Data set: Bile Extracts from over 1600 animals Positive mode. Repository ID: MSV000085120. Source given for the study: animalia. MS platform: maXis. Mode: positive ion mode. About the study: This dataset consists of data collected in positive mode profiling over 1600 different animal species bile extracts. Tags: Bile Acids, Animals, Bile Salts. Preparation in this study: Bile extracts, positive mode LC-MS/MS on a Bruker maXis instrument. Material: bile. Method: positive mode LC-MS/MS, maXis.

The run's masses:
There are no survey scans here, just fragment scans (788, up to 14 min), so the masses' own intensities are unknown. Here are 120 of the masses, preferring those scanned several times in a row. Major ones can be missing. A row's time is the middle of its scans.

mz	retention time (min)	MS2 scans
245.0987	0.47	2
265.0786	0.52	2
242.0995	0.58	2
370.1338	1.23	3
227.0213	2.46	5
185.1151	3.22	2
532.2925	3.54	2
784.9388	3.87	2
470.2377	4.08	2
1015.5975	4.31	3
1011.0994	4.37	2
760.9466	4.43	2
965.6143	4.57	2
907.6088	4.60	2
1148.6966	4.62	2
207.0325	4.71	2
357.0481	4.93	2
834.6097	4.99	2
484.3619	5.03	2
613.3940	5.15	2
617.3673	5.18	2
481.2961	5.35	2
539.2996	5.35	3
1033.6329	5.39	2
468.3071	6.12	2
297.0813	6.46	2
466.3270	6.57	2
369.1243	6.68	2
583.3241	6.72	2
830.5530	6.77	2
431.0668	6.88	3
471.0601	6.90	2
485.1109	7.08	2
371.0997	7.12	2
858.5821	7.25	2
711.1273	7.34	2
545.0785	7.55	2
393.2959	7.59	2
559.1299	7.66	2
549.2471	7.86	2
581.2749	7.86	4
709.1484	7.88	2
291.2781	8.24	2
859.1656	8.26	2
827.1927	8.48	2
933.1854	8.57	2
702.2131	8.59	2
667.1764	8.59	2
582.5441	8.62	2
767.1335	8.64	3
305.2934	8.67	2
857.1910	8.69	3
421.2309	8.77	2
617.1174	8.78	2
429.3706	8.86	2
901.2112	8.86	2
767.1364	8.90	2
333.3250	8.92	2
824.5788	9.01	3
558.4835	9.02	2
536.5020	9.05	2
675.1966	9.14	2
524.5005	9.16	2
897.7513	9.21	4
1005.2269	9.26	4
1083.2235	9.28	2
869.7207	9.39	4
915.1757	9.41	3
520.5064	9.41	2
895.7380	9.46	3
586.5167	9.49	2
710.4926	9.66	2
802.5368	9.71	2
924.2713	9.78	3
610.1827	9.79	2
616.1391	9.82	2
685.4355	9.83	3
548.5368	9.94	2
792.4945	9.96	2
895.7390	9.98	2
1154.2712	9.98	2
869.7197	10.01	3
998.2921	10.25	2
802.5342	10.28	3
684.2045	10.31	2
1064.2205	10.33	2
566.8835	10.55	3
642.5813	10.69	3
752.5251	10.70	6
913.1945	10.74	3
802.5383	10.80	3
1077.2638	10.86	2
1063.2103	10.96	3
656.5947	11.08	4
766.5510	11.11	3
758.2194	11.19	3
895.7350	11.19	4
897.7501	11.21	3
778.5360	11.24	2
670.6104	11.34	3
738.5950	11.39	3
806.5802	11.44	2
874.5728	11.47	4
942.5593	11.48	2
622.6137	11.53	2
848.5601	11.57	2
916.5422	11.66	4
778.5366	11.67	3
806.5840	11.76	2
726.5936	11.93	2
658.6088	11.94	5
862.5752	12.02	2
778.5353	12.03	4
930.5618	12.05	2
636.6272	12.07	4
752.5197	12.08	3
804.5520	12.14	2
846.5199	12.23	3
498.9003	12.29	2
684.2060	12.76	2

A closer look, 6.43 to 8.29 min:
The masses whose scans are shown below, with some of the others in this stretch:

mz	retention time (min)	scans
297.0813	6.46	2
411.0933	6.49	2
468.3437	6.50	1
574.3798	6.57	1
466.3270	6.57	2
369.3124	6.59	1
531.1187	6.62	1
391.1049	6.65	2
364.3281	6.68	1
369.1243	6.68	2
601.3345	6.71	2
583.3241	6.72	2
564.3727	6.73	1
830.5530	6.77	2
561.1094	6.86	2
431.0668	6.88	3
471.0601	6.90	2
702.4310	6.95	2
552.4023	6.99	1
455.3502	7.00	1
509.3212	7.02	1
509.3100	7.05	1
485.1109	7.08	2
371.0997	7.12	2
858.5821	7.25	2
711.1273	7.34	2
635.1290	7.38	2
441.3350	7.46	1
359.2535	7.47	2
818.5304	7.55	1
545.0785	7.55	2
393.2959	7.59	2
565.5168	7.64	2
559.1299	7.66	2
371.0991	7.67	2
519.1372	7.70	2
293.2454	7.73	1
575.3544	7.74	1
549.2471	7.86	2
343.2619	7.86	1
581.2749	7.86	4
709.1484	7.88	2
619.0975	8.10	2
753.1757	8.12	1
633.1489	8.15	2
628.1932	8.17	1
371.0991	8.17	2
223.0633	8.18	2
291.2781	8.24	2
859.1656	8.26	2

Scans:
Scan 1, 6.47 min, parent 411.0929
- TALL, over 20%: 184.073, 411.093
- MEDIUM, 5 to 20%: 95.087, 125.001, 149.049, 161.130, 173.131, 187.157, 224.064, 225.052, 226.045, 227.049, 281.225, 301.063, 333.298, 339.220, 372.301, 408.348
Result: Fragments with one fitting formula: 95.087 C7H11+. No formula scored well. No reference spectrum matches.

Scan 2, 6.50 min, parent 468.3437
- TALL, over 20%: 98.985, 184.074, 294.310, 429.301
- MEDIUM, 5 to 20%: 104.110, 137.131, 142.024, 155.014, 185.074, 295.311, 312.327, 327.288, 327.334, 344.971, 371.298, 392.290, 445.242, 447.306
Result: Ion formula probably C23H51NO6P+. Estimated probability 0.52.
Peaks: 98.985: H4O4P+; 137.131: C10H17+; 312.327: C20H42NO+; 327.288: C20H39O3+; 392.290: C20H43NO4P+ loss of C3H8O2

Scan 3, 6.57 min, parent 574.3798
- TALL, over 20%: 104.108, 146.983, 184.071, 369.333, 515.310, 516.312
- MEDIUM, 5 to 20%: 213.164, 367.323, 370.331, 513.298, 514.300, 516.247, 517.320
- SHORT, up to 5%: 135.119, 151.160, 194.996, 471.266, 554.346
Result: C28H58NNaO7P+; most likely C28H58NO7P as [M+Na]+. No structure assigned. Estimated probability 0.92. Likely class: Glycerophospholipids.
Peaks: 104.108: C5H14NO+; 146.983: C4H4O4P+; 213.164: C16H21+; 369.333: C23H45O3+; 370.331: C22H44NO3+; 515.310: C25H49NaO7P+ loss of C3H9N

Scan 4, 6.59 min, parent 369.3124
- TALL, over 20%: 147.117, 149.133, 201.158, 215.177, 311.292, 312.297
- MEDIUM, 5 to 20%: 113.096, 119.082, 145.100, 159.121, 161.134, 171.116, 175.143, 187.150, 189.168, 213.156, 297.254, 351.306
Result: Ion formula probably C26H41O+. Some main peaks are unassigned, so the spectrum may be mixed.

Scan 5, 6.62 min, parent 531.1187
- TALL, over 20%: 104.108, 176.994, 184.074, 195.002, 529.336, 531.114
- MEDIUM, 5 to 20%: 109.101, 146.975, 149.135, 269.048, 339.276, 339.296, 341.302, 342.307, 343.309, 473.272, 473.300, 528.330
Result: Fragments with one fitting formula: 109.101 C8H13+, 104.108 C5H14NO+. No formula scored well. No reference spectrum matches.

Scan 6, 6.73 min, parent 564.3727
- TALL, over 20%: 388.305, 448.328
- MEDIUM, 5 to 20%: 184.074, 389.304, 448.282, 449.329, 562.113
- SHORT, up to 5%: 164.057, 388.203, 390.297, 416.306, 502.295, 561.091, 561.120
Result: No formula scored well. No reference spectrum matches.

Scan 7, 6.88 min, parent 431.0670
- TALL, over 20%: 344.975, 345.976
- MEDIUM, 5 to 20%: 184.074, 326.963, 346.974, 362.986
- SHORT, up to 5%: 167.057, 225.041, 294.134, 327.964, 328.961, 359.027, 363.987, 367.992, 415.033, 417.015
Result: Likely inorganic or metal-containing ion. Estimated probability 0.80.

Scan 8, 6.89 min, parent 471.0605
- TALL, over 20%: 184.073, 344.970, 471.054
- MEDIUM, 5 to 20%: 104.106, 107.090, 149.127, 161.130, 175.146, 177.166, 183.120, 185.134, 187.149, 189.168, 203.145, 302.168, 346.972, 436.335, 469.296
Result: Fragments with one fitting formula: 149.127 C6H17N2O2+, 104.106 C5H14NO+. No formula scored well. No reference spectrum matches.

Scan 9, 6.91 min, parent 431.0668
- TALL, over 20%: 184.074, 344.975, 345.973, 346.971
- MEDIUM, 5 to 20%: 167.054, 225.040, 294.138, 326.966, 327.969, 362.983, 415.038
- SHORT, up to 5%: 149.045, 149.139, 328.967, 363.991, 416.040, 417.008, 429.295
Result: Likely inorganic or metal-containing ion. Estimated probability 0.80.

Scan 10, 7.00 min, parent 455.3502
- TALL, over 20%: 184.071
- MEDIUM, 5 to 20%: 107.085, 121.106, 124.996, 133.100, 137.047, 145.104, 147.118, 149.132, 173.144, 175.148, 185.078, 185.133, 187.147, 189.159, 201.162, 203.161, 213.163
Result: Fragments with one fitting formula: 149.132 C11H17+, 147.118 C11H15+, 107.085 C8H11+. No formula scored well. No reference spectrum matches.

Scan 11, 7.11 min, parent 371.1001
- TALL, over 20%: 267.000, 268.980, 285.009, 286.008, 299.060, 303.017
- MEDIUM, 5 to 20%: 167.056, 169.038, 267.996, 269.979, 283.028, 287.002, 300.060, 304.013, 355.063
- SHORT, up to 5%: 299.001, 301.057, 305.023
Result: Likely siloxane background ion. Estimated probability 0.95.

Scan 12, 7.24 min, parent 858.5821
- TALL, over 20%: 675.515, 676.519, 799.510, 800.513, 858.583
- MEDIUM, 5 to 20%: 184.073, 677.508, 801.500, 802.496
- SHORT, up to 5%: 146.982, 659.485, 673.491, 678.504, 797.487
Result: C46H85NO11P+; most likely C46H84NO11P as [M+H]+. No structure assigned. This scan alone may not settle the call. Estimated probability 0.74.
Peaks: 184.073: C5H15NO4P+; 799.510: C43H76O11P+ loss of C3H9N; 858.583: C46H85NO11P+ (precursor)

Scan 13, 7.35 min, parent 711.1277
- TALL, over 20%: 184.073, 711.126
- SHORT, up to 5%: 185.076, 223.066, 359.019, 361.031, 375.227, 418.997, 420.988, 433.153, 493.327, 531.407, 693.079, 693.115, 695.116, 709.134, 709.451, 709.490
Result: Candidate ion formulas, none certain: C29H31N2O17S+ 0.13. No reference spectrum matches.

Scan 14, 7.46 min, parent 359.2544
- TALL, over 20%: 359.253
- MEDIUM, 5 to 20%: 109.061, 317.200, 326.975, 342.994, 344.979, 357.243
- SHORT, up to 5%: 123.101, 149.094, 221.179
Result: Ion formula probably C21H36NaO3+. This scan alone may not settle the call.

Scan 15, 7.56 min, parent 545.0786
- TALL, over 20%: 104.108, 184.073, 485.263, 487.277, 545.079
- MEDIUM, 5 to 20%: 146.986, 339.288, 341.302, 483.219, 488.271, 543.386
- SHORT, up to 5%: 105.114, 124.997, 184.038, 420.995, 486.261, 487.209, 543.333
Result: Fragments with one fitting formula: 105.114 C3H13N4+, 104.108 C5H14NO+. No formula scored well. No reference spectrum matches.

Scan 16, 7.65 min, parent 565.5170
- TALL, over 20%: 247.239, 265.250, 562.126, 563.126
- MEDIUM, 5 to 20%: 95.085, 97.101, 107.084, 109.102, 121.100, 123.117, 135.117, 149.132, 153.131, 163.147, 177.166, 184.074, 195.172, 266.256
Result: Composition C36H69O4+; not identified further. Some main peaks are unassigned, so the spectrum may be mixed.

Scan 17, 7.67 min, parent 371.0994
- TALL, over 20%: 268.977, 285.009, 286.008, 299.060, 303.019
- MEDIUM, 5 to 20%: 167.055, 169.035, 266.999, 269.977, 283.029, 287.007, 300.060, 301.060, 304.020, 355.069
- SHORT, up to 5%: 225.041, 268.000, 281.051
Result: Likely siloxane background ion. Estimated probability 0.95.

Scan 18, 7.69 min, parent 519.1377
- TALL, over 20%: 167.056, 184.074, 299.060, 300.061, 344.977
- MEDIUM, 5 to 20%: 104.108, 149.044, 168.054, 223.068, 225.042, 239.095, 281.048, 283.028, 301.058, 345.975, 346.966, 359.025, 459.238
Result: Likely siloxane background ion. Estimated probability 0.95.

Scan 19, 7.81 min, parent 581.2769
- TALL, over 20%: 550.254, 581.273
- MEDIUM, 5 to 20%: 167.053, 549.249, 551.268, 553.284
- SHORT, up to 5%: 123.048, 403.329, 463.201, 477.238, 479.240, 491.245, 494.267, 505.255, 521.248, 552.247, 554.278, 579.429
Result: C34H37N4O5+; most likely C34H36N4O5 as [M+H]+. No structure assigned. This scan alone may not settle the call. Estimated probability 0.81.
Chance of each structure for C34H36N4O5 [M+H]+: C=CC1=C(C)c2cc3nc(c4c5[nH]c(cc6[nH]c(cc1n2)C(C)C6CC)c(C)c5C(=O)OC4=O)C(CCC(=O)OC)C3C 21%; C=Cc1c2[nH]c(c1C)C=C1NC(=C3CC(=O)OC(=O)c4c3[nH]c(c4C)C=c3[nH]c(c(C)c3CC)=C2)C(CCC(=O)O)C1C 9%; C=Cc1c2[nH]c(c1C)C=C1NC(=C3c4[nH]c(c(C)c4C(=O)C3C(=O)O)C=c3[nH]c(c(C)c3CC)=C2)C(CCC(=O)O)C1C 3%; not listed 67%
Peaks: 463.201: C30H27N2O3+; 491.245: C31H31N4O2+ loss of C3H6O3; 549.249: C33H33N4O4+ loss of CH4O; 551.268: C33H35N4O4+ loss of CH2O; 552.247: C33H34N3O5+ loss of CH3N; 553.284: C33H37N4O4+ loss of CO; 581.273: C34H37N4O5+ (precursor)

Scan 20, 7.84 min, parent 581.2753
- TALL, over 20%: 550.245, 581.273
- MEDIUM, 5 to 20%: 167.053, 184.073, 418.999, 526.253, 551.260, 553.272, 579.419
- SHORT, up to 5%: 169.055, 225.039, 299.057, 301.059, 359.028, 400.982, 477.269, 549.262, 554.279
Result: Composition C34H37N4O5+; not identified further. This scan alone may not settle the call.

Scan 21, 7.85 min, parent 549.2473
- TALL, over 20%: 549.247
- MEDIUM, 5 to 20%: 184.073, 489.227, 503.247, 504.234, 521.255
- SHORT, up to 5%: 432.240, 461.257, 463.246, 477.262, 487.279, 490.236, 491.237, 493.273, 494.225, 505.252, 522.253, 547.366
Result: Losses from the precursor: CO to 521.255, C2H4O2 to 489.227, C3H2O3 to 463.246. No formula scored well. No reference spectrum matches.

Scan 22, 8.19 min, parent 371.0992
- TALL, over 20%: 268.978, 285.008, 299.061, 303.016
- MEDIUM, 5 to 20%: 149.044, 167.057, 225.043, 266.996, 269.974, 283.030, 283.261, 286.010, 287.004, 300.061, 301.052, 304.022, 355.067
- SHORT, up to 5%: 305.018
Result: Likely siloxane background ion. Estimated probability 0.95.

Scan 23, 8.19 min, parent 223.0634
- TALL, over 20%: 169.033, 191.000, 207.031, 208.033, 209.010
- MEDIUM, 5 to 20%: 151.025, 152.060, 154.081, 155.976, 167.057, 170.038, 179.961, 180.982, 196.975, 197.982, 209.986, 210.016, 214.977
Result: Likely metal adduct ion. Estimated probability 0.67.

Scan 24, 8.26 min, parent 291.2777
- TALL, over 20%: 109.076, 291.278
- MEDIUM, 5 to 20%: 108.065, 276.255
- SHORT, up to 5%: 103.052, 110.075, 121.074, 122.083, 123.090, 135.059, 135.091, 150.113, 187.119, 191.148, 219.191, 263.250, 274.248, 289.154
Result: Ion formula probably C19H35N2+. This scan alone may not settle the call. Estimated probability 0.71.
Peaks: 109.076: C6H9N2+; 123.090: C7H11N2+; 135.091: C8H11N2+; 291.278: C19H35N2+ (precursor)

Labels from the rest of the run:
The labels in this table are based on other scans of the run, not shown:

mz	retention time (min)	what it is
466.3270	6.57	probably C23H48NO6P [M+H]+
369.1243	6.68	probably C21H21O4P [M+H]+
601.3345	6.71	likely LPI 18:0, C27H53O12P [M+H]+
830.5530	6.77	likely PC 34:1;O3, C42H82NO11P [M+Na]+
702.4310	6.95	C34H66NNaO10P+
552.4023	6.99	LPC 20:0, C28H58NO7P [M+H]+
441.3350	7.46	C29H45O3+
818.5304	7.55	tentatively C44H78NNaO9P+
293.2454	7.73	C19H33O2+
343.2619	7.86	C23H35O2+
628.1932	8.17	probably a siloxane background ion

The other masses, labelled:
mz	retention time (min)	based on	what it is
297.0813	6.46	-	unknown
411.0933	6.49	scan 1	unknown
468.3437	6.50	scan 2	tentatively C23H51NO6P+
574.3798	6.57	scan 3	probably C28H58NO7P [M+Na]+
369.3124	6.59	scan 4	tentatively C26H41O+ (the spectrum may be mixed)
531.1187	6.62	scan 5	unknown
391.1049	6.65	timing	probably [M+Na]+ of the molecule that gives 369.1243 (C21H21O4P)
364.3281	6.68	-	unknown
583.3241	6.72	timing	probably [M+H-H2O]+ of the molecule that gives 601.3345 (likely LPI 18:0)
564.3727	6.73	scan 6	unknown
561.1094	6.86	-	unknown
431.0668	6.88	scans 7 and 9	probably an inorganic or metal-containing ion
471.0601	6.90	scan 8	unknown
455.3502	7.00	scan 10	unknown
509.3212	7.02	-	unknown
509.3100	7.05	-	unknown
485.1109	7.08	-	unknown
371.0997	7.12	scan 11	probably a siloxane background ion
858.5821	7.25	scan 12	probably C46H84NO11P [M+H]+
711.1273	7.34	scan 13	unknown
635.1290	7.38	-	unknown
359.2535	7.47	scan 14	tentatively C21H36NaO3+
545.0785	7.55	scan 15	unknown
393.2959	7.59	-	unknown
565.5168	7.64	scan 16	probably C36H69O4+ (the spectrum may be mixed)
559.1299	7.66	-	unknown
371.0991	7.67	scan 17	probably a siloxane background ion
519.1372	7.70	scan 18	probably a siloxane background ion
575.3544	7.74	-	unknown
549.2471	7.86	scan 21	unknown
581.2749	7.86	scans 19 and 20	probably C34H36N4O5 [M+H]+
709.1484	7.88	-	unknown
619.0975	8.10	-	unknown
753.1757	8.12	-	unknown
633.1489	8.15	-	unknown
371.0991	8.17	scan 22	probably a siloxane background ion
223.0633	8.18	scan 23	probably a metal adduct ion
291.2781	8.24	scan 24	tentatively C19H35N2+
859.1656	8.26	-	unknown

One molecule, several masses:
- At 6.68 min, 2 masses probably come from one molecule, C21H21O4P: 369.1243 [M+H]+ and 391.1049 [M+Na]+.
- At 6.71 min, 2 masses probably come from one molecule, likely LPI 18:0 (C27H53O12P): 601.3345 [M+H]+ and 583.3241 [M+H-H2O]+.